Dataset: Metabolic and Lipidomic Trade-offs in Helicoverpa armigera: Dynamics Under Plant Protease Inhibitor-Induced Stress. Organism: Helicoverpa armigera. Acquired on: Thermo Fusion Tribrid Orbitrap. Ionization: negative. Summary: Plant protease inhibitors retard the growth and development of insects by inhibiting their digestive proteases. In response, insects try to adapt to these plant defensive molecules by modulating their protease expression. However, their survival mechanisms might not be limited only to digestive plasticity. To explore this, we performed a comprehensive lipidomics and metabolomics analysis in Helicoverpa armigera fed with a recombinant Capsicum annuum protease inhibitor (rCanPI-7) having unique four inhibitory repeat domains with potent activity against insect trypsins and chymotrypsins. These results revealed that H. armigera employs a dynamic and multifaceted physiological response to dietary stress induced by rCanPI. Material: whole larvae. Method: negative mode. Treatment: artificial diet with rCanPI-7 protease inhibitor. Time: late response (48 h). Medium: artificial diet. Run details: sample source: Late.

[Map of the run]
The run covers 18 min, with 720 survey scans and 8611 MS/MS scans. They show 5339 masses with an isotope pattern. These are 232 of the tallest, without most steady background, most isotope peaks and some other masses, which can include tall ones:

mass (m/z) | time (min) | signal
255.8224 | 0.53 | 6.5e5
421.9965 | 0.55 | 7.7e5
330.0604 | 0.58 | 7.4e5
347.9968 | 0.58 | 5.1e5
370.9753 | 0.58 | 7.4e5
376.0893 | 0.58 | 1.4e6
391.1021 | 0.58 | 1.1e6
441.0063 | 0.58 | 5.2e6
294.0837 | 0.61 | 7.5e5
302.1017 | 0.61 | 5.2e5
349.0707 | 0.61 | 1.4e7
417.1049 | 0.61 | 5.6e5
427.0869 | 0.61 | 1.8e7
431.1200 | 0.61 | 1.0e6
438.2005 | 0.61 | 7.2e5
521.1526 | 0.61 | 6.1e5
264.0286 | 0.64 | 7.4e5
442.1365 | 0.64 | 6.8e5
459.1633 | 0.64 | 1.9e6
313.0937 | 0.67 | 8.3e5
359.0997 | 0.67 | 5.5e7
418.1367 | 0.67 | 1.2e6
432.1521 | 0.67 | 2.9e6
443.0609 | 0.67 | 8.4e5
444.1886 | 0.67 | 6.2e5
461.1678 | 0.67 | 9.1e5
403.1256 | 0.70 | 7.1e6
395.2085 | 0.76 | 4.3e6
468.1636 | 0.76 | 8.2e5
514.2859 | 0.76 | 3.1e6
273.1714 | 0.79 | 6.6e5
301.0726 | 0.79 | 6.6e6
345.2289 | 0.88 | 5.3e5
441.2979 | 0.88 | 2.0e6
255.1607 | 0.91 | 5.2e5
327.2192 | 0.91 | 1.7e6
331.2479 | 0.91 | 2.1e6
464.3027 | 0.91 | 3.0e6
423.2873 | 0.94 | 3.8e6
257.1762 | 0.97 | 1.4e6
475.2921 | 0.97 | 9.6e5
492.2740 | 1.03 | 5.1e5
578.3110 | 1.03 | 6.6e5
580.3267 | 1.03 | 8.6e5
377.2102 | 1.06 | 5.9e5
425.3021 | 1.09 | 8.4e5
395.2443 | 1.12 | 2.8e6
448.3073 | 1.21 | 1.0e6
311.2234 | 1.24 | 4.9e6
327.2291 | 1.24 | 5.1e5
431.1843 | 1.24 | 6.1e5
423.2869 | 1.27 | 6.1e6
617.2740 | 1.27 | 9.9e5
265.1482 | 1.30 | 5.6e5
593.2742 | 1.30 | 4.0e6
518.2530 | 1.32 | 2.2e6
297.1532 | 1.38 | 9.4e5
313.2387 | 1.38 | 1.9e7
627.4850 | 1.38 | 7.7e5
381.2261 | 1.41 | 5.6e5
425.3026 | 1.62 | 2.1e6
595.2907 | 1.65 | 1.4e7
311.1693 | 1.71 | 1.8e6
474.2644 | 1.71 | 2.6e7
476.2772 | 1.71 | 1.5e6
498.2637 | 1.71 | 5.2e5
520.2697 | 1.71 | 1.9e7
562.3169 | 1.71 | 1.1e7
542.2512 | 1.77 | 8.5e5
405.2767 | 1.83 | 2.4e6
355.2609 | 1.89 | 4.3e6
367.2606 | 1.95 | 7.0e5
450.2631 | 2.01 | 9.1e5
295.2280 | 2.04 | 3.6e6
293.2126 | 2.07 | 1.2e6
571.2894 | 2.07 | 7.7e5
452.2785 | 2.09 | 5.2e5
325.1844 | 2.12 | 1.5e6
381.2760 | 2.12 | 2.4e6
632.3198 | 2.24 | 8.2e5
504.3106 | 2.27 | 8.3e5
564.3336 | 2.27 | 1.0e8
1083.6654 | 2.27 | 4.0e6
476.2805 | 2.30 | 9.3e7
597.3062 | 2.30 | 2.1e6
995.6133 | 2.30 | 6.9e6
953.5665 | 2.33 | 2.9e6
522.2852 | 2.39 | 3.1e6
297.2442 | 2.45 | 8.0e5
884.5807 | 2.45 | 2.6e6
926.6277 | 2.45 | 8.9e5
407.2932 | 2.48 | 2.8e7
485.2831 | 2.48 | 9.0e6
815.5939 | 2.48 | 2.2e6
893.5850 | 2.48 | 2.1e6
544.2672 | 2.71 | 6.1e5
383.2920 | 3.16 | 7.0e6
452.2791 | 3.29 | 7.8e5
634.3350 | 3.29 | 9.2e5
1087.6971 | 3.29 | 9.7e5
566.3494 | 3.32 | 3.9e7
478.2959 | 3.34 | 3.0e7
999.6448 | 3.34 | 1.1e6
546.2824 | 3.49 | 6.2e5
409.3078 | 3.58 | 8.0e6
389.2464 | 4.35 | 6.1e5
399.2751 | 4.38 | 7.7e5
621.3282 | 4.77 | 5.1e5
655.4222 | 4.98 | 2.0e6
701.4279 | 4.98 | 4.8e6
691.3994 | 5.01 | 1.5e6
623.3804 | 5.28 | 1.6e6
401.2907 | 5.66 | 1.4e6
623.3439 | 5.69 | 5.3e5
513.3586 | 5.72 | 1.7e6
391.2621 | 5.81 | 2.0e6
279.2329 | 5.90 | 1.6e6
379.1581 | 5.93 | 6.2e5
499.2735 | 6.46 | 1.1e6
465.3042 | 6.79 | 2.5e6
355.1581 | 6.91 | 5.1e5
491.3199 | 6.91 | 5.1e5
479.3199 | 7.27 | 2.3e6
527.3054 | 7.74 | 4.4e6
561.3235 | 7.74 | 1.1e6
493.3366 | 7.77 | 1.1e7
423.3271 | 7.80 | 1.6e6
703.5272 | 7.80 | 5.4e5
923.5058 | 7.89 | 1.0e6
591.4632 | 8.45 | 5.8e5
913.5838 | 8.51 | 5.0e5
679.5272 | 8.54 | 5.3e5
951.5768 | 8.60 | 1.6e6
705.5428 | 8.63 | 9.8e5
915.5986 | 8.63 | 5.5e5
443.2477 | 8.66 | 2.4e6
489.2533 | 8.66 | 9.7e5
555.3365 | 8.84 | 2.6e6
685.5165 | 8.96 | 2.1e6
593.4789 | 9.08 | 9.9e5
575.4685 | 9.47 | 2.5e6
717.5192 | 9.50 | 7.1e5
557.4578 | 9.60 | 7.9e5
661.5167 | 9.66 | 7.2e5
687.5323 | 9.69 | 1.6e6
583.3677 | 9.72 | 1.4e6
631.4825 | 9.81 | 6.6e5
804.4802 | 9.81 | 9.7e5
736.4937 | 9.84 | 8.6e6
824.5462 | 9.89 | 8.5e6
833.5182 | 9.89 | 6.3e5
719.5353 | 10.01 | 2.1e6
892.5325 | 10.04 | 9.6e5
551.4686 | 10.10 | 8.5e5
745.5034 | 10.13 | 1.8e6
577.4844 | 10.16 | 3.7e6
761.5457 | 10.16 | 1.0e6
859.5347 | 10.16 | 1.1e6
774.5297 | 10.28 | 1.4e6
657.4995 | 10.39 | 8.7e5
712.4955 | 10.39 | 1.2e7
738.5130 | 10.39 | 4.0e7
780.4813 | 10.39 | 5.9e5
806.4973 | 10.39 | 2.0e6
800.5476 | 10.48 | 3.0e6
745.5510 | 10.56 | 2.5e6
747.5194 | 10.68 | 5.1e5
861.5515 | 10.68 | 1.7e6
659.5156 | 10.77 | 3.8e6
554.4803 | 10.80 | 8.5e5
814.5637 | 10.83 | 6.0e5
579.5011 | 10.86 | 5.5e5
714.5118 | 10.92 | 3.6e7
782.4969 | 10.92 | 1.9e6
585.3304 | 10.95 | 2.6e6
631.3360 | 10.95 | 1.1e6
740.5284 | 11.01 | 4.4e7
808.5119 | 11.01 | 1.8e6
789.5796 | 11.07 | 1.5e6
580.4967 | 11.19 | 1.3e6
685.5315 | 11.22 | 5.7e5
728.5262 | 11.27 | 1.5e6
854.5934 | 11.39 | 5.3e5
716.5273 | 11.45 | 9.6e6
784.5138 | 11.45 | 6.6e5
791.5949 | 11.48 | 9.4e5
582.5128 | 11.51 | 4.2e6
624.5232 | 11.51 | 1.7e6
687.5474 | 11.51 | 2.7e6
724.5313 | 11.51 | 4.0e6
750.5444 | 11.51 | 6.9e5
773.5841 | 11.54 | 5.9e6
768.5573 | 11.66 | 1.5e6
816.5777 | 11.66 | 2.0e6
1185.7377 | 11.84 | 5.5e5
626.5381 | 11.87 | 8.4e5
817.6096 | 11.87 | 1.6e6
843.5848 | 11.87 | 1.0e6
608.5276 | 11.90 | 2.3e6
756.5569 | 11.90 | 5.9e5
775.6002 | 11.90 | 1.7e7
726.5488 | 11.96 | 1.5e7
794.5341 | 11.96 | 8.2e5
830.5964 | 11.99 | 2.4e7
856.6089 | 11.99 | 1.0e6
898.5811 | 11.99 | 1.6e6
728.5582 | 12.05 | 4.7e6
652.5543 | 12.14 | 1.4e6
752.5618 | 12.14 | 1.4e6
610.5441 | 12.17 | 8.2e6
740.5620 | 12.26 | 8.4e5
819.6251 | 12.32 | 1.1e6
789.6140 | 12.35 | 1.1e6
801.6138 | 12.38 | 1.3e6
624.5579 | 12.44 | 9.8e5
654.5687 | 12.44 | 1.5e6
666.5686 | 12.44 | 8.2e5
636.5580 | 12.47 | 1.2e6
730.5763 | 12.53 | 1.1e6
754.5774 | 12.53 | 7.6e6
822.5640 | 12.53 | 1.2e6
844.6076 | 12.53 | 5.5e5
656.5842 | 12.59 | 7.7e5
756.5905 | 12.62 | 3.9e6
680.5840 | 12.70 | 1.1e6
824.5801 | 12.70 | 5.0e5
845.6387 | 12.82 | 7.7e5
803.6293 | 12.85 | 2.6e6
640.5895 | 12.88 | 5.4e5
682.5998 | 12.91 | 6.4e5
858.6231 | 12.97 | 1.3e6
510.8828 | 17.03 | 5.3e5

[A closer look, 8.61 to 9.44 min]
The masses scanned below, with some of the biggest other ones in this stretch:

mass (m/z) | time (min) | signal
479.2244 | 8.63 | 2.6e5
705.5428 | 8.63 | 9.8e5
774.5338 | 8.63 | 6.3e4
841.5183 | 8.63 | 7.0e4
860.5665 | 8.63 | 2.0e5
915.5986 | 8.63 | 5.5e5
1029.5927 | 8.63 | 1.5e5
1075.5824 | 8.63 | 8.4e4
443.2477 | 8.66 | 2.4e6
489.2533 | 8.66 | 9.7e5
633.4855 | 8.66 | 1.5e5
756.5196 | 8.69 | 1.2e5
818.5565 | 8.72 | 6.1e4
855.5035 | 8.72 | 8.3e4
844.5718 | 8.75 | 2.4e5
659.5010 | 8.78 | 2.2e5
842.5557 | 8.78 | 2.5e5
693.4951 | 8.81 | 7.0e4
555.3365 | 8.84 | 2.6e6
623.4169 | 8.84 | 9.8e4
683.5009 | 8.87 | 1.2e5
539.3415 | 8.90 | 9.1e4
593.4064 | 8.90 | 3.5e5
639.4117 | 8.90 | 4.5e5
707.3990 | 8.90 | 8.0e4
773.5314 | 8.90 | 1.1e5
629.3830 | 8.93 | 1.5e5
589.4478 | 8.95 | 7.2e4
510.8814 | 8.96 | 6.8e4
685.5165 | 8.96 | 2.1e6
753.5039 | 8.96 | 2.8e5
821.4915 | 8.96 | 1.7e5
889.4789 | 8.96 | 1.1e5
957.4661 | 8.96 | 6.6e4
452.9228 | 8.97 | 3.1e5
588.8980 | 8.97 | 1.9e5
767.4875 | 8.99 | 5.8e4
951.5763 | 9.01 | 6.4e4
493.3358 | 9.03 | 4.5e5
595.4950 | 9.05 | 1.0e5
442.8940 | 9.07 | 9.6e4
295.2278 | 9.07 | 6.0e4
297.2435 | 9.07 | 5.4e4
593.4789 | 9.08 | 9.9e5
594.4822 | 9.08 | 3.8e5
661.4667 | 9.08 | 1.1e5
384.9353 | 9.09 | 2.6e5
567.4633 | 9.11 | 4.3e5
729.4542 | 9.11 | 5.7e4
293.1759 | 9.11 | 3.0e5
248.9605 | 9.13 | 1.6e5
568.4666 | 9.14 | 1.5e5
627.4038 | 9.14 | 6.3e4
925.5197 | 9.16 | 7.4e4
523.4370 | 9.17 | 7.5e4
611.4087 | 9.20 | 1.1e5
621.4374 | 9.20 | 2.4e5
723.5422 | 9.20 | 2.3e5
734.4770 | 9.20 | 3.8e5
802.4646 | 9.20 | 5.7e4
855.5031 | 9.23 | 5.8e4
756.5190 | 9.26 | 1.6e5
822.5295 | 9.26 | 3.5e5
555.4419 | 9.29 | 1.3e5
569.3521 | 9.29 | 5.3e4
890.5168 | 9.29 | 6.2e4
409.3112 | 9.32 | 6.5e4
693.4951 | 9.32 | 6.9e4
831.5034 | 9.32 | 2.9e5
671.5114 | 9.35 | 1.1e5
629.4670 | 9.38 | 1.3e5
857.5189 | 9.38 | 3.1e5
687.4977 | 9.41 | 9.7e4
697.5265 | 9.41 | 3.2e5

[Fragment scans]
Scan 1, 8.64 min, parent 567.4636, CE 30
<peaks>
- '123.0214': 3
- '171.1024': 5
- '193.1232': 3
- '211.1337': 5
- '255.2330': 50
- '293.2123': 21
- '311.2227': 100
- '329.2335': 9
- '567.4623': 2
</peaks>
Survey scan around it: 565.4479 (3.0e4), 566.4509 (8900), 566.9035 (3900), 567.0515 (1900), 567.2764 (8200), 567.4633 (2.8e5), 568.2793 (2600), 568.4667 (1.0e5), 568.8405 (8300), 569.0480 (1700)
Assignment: The ion is C34H63O6-. Class: Fatty Acyls.
Peaks:
567.4623 C34H63O6- precursor
329.2335 C18H33O5-
311.2227 C18H31O4-
293.2123 C18H29O3-
255.2330 C16H31O2-
211.1337 C12H19O3-
171.1024 C9H15O3-

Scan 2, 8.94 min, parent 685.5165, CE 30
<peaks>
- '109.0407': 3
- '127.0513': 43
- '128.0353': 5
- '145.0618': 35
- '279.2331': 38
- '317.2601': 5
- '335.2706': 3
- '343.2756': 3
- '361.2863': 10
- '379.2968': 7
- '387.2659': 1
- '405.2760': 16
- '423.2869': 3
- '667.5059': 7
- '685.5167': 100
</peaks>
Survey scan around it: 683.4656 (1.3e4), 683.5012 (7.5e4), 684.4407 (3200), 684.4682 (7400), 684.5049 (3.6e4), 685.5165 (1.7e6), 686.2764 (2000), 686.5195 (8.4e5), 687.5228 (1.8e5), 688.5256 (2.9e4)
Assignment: The ion is C41H69N2O6-. Class: Carboxylic acids and derivatives.
Peaks:
685.5167 C41H69N2O6- precursor
667.5059 C41H67N2O5- (H2O lost)
423.2869 C23H39N2O5-
405.2760 C23H37N2O4-
379.2968 C22H39N2O3-
361.2863 C22H37N2O2-
343.2756 C22H35N2O-
335.2706 C20H35N2O2-
317.2601 C20H33N2O-
279.2331 C18H31O2-
145.0618 C5H9N2O3-
128.0353 C5H6NO3-
127.0513 C5H7N2O2-
109.0407 C5H5N2O-

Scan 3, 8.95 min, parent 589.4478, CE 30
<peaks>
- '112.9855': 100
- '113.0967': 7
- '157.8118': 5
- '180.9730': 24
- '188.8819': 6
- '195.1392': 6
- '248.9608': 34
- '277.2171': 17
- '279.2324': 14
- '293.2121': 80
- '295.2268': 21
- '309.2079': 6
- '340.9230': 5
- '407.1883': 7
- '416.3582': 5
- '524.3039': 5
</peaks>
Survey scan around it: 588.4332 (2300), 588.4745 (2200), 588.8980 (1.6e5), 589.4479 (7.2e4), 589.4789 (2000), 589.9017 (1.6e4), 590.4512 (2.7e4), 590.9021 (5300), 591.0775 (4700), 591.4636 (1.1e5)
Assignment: The ion is C34H62NaO6-. Another ion of the same compound would help confirm this.
Peaks:
309.2079 C18H29O4-
293.2121 C18H29O3-
277.2171 C18H29O2-
195.1392 C12H19O2-
113.0967 C7H13O-
112.9855 C2H2NaO4-

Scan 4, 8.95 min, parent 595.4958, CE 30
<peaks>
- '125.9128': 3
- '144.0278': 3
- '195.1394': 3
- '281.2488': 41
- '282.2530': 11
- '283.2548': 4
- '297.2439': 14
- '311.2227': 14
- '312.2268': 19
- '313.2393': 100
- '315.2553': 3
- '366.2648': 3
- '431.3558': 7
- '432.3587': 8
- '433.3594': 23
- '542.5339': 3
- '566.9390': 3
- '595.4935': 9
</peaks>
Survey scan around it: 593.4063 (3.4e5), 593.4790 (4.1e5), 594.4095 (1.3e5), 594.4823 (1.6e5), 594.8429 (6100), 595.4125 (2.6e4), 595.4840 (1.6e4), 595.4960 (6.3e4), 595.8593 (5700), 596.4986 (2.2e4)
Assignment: Best ion formula, uncertain: C36H67O6-.
Peaks:
595.4935 C36H67O6- precursor
313.2393 C18H33O4-
311.2227 C18H31O4-
297.2439 C18H33O3-
281.2488 C18H33O2-

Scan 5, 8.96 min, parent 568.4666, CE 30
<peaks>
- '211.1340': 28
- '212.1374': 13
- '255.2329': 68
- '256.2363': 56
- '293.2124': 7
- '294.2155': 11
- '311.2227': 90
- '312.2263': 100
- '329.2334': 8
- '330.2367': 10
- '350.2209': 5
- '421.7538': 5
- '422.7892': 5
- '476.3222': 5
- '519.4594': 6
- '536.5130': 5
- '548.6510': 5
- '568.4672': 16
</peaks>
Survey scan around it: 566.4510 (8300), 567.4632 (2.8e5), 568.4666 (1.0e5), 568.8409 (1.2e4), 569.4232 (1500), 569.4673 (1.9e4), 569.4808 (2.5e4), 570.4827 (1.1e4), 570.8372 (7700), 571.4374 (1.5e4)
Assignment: The ion is C34H63O6-. What was isolated is the M+1 isotope of that ion.

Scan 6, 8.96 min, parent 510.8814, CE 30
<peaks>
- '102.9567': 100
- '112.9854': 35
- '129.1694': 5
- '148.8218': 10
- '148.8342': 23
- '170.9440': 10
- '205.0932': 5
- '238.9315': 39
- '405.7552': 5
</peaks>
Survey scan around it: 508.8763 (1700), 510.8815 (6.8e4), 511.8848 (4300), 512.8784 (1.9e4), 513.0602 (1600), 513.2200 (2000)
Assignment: Likely inorganic or metal-containing ion.

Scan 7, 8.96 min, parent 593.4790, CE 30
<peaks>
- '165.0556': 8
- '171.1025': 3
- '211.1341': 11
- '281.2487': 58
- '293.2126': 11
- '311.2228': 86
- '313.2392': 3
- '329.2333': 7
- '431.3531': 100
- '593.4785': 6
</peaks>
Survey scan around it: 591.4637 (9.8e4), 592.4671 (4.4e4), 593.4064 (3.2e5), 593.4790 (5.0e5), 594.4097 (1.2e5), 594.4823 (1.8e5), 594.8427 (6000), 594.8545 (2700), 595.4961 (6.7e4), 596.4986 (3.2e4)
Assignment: The ion is C36H65O6-. Class: Fatty Acyls.
Peaks:
593.4785 C36H65O6- precursor
431.3531 C28H47O3- (C8H18O3 lost)
329.2333 C18H33O5-
311.2228 C18H31O4-
293.2126 C18H29O3-
281.2487 C18H33O2-
211.1341 C12H19O3-
165.0556 C9H9O3-

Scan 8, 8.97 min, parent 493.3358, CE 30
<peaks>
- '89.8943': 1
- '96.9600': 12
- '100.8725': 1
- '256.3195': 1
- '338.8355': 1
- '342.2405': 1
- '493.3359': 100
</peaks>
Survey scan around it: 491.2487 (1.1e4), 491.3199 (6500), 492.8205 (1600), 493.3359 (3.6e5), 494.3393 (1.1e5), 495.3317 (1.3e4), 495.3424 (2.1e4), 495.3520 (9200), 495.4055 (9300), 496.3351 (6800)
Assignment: Likely beta-Sitosteryl sulfate, CCC(CCC(C)C1CCC2C3CC=C4CC(OS(=O)(=O)O)CCC4(C)C3CCC12C)C(C)C or a close isomer (C29H50O4S, [M-H]-).
Peaks:
493.3359 C29H49O4S- precursor
96.9600 HO4S-
Possible structures for C29H50O4S [M-H]- (probability):
beta-Sitosteryl sulfate, CCC(CCC(C)C1CCC2C3CC=C4CC(OS(=O)(=O)O)CCC4(C)C3CCC12C)C(C)C, p=0.29
CCC(CCC(C)C1CCC2C3=CCC4CC(OS(=O)(=O)O)CCC4(C)C3CCC21C)C(C)C, p=0.17
CC(C)CCCC(C)C1CCC2(C)C3CC=C4CC(OS(=O)(=O)O)CCC4(C)C3(C)CCC12C, p=0.10
CCC(CCC(C)C1CCC2C3C=CC4CC(OS(=O)(=O)O)CCC4(C)C3CCC12C)C(C)C, p=0.08
C=C1CCC2(C)C(C1)CC(C)C1C2CCC2(C)C(C(C)CCC(OS(=O)(=O)O)C(C)C)CCC12, p=0.03
none of these, p=0.33

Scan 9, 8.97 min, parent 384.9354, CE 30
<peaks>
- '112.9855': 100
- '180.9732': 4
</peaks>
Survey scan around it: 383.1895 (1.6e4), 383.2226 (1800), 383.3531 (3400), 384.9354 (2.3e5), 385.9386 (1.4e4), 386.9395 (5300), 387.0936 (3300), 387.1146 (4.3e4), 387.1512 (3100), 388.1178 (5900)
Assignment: Probably not a sample metabolite as such: salt cluster ion, C6O6F9Na2-.

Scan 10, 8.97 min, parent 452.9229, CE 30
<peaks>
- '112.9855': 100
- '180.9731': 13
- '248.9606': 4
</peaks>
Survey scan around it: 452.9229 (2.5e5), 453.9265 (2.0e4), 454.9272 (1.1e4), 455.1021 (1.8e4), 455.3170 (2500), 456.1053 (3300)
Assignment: Probably not a sample metabolite as such: salt cluster ion, C7H7O14Na6-.

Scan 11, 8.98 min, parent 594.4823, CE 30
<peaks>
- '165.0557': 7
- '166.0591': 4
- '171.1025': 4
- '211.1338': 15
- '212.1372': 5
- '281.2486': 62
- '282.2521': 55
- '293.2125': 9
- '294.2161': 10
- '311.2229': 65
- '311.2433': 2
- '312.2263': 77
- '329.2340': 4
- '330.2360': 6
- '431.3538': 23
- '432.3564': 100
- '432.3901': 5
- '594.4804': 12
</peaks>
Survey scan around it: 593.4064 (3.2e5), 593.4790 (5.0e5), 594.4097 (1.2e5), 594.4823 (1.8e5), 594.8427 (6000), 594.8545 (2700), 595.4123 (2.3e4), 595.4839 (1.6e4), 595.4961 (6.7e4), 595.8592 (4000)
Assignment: The ion is C36H65O6-. What was isolated is the M+1 isotope of that ion.

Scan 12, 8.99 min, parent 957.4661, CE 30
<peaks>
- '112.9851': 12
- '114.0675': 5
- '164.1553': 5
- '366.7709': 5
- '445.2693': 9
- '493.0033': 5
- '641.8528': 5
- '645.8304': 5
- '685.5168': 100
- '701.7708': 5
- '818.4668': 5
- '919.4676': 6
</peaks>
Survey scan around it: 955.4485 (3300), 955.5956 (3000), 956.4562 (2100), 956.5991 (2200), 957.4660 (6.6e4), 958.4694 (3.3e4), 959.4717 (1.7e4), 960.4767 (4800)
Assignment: Best ion formula, uncertain: C45H80ClO15P2-. Another ion of the same compound would help confirm this.

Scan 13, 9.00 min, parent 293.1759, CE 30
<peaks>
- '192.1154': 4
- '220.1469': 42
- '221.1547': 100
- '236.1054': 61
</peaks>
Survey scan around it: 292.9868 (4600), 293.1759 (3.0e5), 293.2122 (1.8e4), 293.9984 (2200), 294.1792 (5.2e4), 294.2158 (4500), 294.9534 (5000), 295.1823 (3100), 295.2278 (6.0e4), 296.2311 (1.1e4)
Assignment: Likely formula C17H26O4 ([M-H]-, ion C17H25O4-).
Peaks:
236.1054 C13H16O4-•
221.1547 C14H21O2- (C3H4O2 lost)
220.1469 C14H20O2-•
Possible structures for C17H26O4 [M-H]- (probability):
CC(C)(C)C1=CC(O)(CCC(=O)O)C=C(C(C)(C)C)C1=O, p=0.36
CCOC(=O)C1=CC(O)(C(C)(C)C)C(=O)C(C(C)(C)C)=C1, p=0.04
(3,5-ditert-butyl-4-hydroxyphenyl) 3-hydroxypropanoate, CC(C)(C)c1cc(OC(=O)CCO)cc(C(C)(C)C)c1O, p=0.04
none of these, p=0.56

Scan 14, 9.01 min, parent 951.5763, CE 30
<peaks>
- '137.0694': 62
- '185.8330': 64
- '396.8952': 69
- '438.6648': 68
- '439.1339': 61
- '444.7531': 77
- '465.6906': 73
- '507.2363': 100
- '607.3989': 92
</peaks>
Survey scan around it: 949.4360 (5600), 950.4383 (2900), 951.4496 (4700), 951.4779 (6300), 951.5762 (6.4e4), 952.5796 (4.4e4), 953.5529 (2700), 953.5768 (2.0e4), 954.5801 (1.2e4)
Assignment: Best ion formula, uncertain: C56H84ClO10-. A better scan would help confirm this. Some main peaks are unassigned, so the spectrum may be mixed.

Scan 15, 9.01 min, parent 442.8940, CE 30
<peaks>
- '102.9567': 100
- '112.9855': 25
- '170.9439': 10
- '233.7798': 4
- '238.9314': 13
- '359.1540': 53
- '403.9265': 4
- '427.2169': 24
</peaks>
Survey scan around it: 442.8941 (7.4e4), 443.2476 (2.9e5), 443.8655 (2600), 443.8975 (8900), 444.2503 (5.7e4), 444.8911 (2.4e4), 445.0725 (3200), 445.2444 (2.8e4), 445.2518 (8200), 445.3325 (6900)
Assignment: Likely inorganic or metal-containing ion. The spectrum may be mixed.

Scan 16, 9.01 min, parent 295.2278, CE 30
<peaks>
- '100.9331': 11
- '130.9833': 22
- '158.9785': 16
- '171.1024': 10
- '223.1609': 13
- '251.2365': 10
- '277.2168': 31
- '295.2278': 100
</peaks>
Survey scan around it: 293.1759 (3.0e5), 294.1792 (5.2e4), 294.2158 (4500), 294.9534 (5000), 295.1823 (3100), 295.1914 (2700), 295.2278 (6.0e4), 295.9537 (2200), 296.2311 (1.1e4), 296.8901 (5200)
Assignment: The ion is C18H31O3-. Possibly formed in the source.

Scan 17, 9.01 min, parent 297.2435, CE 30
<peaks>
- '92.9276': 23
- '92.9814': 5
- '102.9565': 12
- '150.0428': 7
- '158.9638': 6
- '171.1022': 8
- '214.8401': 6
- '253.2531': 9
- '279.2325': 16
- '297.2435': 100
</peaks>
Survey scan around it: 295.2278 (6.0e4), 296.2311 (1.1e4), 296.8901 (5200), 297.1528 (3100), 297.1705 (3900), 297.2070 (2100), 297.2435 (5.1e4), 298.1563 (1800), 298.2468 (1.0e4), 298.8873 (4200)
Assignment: Best ion formula, uncertain: C18H33O3-.

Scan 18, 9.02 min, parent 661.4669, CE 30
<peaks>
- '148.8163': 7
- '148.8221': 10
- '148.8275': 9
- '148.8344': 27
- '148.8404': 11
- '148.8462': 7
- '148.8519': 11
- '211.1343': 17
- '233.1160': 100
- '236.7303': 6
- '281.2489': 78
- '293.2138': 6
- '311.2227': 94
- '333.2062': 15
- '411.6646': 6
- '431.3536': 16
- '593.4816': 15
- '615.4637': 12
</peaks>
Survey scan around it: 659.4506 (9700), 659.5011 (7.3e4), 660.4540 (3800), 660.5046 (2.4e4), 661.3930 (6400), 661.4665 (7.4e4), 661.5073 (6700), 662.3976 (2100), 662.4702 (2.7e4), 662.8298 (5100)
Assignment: The ion is C37H66NaO8-. Class: Fatty Acyls. Another ion of the same compound would help confirm this.
Peaks:
615.4637 C36H64NaO6- (CH2O2 lost)
593.4816 C36H65O6- (CHNaO2 lost)
311.2227 C18H31O4-
293.2138 C18H29O3-
281.2489 C18H33O2-
233.1160 C12H18NaO3-
211.1343 C12H19O3-

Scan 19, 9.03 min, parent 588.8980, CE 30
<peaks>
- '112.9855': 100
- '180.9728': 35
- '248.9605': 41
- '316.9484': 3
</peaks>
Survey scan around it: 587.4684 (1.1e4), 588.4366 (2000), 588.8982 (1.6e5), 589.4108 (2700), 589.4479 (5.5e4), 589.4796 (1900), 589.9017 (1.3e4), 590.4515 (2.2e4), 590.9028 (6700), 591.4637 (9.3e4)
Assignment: Likely inorganic or metal-containing ion.

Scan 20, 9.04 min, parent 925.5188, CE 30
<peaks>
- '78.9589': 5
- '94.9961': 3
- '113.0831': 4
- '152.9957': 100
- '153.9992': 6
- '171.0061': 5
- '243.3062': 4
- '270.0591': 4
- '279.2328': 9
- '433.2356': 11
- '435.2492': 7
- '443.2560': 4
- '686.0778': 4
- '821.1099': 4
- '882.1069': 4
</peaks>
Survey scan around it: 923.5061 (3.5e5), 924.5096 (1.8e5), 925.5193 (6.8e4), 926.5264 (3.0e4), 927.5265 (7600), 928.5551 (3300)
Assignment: Likely DLCL 36:4, CCCCCC=CC=CCCCCCCCCC(=O)OCC(O)COP(=O)(O)OCC(O)COP(=O)(O)OCC(O)COC(=O)CCCCCCCCC=CC=CCCCCC or a close isomer (C45H82O15P2, [M-H]-). Class: Glycerophospholipids. What was isolated is the M+2 isotope of that ion.

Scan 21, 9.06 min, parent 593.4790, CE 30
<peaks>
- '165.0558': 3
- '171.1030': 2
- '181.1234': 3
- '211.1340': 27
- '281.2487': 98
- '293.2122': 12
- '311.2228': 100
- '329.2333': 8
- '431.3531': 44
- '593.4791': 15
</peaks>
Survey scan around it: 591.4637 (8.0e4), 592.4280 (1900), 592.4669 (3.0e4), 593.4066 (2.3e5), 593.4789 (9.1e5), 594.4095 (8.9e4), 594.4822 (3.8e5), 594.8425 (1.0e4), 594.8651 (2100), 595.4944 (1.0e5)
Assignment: The ion is C36H65O6-.
Peaks:
593.4791 C36H65O6- precursor
431.3531 C28H47O3- (C8H18O3 lost)
329.2333 C18H33O5-
311.2228 C18H31O4-
293.2122 C18H29O3-
281.2487 C18H33O2-
211.1340 C12H19O3-

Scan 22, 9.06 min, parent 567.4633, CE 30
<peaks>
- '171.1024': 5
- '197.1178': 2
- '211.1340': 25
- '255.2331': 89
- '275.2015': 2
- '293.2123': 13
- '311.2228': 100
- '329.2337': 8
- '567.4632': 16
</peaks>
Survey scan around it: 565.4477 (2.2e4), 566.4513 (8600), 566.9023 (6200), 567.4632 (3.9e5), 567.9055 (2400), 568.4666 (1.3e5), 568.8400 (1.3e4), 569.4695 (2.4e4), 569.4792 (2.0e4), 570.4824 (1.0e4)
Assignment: The ion is C34H63O6-.
Peaks:
567.4632 C34H63O6- precursor
329.2337 C18H33O5-
311.2228 C18H31O4-
293.2123 C18H29O3-
255.2331 C16H31O2-
211.1340 C12H19O3-
171.1024 C9H15O3-

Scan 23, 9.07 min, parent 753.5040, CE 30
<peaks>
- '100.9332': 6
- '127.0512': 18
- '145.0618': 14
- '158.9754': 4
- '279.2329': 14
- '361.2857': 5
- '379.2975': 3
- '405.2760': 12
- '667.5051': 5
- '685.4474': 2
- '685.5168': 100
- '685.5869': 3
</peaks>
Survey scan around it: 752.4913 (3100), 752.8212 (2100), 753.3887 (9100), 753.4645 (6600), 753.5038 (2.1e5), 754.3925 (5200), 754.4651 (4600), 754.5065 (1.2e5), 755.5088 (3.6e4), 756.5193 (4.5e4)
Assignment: Likely formula C41H70N2O6 ([M-H+HCOONa]-, ion C42H70N2NaO8-). Class: Carboxylic acids and derivatives. Another ion of the same compound would help confirm this.
Peaks:
279.2329 C18H31O2-
145.0618 C5H9N2O3-
127.0512 C5H7N2O2-

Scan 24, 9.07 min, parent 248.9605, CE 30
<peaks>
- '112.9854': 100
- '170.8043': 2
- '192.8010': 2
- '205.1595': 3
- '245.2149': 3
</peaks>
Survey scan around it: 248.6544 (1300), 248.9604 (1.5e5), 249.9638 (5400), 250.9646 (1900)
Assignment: Likely inorganic or metal-containing ion.

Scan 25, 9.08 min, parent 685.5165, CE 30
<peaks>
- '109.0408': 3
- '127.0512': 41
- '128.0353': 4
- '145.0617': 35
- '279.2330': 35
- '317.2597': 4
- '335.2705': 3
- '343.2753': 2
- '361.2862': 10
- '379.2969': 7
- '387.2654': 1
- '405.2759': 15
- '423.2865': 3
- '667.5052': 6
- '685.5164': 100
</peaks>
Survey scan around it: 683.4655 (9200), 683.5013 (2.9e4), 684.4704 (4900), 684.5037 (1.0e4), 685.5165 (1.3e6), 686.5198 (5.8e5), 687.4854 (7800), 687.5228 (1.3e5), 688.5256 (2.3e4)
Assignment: Comes out with scan 23, and together they fit one molecule, C41H70N2O6, as [M-H+HCOONa]- there and [M-H]- here. So this ion is probably C41H69N2O6-.
Peaks:
685.5164 C41H69N2O6- precursor
667.5052 C41H67N2O5- (H2O lost)
423.2865 C23H39N2O5-
405.2759 C23H37N2O4-
379.2969 C22H39N2O3-
361.2862 C22H37N2O2-
343.2753 C22H35N2O-
335.2705 C20H35N2O2-
317.2597 C20H33N2O-
279.2330 C18H31O2-
145.0617 C5H9N2O3-
128.0353 C5H6NO3-
127.0512 C5H7N2O2-
109.0408 C5H5N2O-

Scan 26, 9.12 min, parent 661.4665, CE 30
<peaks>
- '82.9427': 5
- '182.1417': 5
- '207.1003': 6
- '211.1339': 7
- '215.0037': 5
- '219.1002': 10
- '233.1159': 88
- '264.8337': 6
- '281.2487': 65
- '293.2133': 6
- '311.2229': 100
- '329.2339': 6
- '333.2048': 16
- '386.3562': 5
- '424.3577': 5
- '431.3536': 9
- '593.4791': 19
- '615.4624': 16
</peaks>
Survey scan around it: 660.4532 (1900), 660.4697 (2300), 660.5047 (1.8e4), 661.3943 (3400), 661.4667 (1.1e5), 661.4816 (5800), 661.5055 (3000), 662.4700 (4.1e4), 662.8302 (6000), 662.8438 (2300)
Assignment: The ion is C37H66NaO8-. Class: Fatty Acyls. Another ion of the same compound would help confirm this.
Peaks:
615.4624 C36H64NaO6- (CH2O2 lost)
329.2339 C18H33O5-
311.2229 C18H31O4-
293.2133 C18H29O3-
281.2487 C18H33O2-
233.1159 C12H18NaO3-
219.1002 C11H16NaO3-
211.1339 C12H19O3-
207.1003 C10H16NaO3-

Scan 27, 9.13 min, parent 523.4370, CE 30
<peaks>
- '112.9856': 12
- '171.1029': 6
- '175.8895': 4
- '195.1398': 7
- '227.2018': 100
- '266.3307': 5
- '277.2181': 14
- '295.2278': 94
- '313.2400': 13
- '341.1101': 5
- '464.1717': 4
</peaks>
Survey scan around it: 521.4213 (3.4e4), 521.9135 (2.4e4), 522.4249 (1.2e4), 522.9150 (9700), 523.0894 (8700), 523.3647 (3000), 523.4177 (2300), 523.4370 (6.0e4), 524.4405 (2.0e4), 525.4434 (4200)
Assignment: Best ion formula, uncertain: C32H59O5-.
Peaks:
313.2400 C18H33O4-
295.2278 C18H31O3-
277.2181 C18H29O2-
227.2018 C14H27O2-
195.1398 C12H19O2-
171.1029 C9H15O3-

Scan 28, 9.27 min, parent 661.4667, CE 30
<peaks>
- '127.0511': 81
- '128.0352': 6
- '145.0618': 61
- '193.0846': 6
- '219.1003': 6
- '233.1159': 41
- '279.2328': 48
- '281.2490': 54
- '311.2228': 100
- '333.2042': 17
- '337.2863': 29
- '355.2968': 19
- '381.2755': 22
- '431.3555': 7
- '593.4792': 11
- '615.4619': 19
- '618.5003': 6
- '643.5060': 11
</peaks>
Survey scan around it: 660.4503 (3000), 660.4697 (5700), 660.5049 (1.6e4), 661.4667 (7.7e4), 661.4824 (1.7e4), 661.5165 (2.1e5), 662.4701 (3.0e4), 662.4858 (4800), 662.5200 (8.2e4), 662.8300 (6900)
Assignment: The ion is C37H66NaO8-. Class: Fatty Acyls. Another ion of the same compound would help confirm this.
Peaks:
615.4619 C36H64NaO6- (CH2O2 lost)
431.3555 C28H47O3-
381.2755 C24H38NaO2-
355.2968 C23H40NaO-
333.2042 C18H30NaO4-
311.2228 C18H31O4-
281.2490 C18H33O2-
279.2328 C18H31O2-
233.1159 C12H18NaO3-
219.1003 C11H16NaO3-
193.0846 C9H14NaO3-

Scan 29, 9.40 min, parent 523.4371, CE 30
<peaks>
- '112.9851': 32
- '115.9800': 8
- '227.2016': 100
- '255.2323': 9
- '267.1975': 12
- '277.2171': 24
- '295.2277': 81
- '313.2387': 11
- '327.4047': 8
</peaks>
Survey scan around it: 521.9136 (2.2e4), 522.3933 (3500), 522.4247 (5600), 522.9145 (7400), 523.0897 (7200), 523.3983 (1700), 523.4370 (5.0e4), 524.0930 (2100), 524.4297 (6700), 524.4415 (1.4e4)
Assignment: Best ion formula, uncertain: C32H59O5-.
Peaks:
313.2387 C18H33O4-
295.2277 C18H31O3-
277.2171 C18H29O2-
267.1975 C16H27O3-
255.2323 C16H31O2-
227.2016 C14H27O2-

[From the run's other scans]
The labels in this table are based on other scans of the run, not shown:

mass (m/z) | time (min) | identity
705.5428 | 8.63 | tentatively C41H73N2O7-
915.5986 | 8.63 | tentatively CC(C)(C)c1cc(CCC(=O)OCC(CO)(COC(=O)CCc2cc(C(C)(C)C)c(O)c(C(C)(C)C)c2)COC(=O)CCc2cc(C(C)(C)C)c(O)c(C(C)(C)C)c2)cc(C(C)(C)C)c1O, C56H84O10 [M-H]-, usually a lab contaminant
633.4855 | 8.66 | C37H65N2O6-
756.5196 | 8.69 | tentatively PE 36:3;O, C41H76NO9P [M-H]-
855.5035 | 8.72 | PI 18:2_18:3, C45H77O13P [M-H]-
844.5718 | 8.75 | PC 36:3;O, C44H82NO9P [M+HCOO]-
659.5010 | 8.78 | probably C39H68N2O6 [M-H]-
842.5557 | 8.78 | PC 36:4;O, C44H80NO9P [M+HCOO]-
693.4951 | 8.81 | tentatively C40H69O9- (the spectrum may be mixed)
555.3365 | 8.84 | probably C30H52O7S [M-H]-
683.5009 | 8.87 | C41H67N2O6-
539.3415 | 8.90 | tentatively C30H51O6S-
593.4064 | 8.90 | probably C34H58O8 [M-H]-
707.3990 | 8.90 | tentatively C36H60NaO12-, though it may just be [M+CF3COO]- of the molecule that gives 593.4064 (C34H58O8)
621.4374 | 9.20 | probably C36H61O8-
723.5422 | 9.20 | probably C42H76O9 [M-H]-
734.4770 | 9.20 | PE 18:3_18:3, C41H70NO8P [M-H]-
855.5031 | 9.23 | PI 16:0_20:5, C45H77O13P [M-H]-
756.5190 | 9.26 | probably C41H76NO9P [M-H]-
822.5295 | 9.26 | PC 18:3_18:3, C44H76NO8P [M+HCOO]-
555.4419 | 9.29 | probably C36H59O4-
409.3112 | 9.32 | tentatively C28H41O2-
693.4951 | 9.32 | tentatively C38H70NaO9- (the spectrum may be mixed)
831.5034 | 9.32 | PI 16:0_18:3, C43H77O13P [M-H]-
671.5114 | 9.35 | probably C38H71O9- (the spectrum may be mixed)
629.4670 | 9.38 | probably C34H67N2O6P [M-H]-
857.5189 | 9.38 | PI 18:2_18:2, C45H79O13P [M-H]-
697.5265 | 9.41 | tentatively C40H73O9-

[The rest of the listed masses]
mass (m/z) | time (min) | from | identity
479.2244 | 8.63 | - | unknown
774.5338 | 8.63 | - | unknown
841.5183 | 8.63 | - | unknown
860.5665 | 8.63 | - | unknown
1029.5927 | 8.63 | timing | probably [M+CF3COO]- of the molecule that gives 915.5986 (C56H84O10), usually a lab contaminant
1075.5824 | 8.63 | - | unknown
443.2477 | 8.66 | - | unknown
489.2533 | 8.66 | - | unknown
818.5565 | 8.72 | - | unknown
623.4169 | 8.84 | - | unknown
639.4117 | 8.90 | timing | probably [M+HCOO]- of the molecule that gives 593.4064 (C34H58O8)
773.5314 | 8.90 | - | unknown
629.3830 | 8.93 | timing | probably [M+Cl]- of the molecule that gives 593.4064 (C34H58O8)
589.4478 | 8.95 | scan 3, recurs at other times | probably C34H62NaO6- (perhaps background, or a peak's tail)
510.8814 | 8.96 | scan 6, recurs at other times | probably an inorganic or metal-containing ion (perhaps background, or a peak's tail)
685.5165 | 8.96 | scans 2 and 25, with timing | probably [M-H]- of the molecule that gives 753.5039 (C41H70N2O6)
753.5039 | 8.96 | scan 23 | probably C41H70N2O6 [M-H+HCOONa]-
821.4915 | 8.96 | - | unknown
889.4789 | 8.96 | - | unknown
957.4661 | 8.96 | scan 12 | tentatively C45H80ClO15P2-
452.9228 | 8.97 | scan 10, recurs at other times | probably a salt cluster ion (perhaps background, or a peak's tail)
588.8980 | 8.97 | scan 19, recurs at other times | probably an inorganic or metal-containing ion (perhaps background, or a peak's tail)
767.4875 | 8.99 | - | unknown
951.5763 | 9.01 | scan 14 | tentatively C56H84ClO10- (the spectrum may be mixed)
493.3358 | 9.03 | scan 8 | likely beta-Sitosteryl sulfate or an isomer, C29H50O4S [M-H]-
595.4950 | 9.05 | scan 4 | tentatively C36H67O6-
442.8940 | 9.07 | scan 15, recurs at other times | probably an inorganic or metal-containing ion (perhaps background, or a peak's tail)
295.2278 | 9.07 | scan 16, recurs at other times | probably C18H31O3- (perhaps background, or a peak's tail)
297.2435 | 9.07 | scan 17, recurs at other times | tentatively C18H33O3- (perhaps background, or a peak's tail)
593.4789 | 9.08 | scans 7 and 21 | C36H65O6-
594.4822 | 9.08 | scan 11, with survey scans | probably an isotope peak of 593.4789
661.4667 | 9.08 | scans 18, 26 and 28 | probably C37H66NaO8-
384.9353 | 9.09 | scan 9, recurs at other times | probably a salt cluster ion (perhaps background, or a peak's tail)
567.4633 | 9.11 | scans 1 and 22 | C34H63O6-
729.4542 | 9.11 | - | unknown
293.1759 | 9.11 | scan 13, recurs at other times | probably C17H26O4 [M-H]- (perhaps background, or a peak's tail)
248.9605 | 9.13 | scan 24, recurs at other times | probably an inorganic or metal-containing ion (perhaps background, or a peak's tail)
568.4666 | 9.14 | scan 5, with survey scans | probably an isotope peak of 567.4633
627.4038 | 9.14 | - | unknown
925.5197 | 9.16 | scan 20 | perhaps an isotope peak of C45H81O15P2-
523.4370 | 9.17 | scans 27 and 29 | tentatively C32H59O5-
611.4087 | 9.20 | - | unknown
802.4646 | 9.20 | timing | probably [M-H+HCOONa]- of the molecule that gives 734.4770 (PE 18:3_18:3)
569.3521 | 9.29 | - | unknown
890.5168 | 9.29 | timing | probably [M+HCOO+HCOONa]- of the molecule that gives 822.5295 (PC 18:3_18:3)
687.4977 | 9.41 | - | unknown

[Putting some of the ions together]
- At 8.63 min, 2 masses probably come from one molecule, tentatively CC(C)(C)c1cc(CCC(=O)OCC(CO)(COC(=O)CCc2cc(C(C)(C)C)c(O)c(C(C)(C)C)c2)COC(=O)CCc2cc(C(C)(C)C)c(O)c(C(C)(C)C)c2)cc(C(C)(C)C)c1O (C56H84O10), usually a lab contaminant: 915.5986 [M-H]- and 1029.5927 [M+CF3COO]-.
- At 8.90 min, 3 masses probably come from one molecule, C34H58O8: 593.4064 [M-H]-, 639.4117 [M+HCOO]- and 629.3830 [M+Cl]-.
- At 8.96 min, 2 masses probably come from one molecule, C41H70N2O6: 753.5039 [M-H+HCOONa]- and 685.5165 [M-H]-.
- At 9.20 min, 2 masses probably come from one molecule, PE 18:3_18:3 (C41H70NO8P): 734.4770 [M-H]- and 802.4646 [M-H+HCOONa]-.
- At 9.26 min, 2 masses probably come from one molecule, PC 18:3_18:3 (C44H76NO8P): 822.5295 [M+HCOO]- and 890.5168 [M+HCOO+HCOONa]-.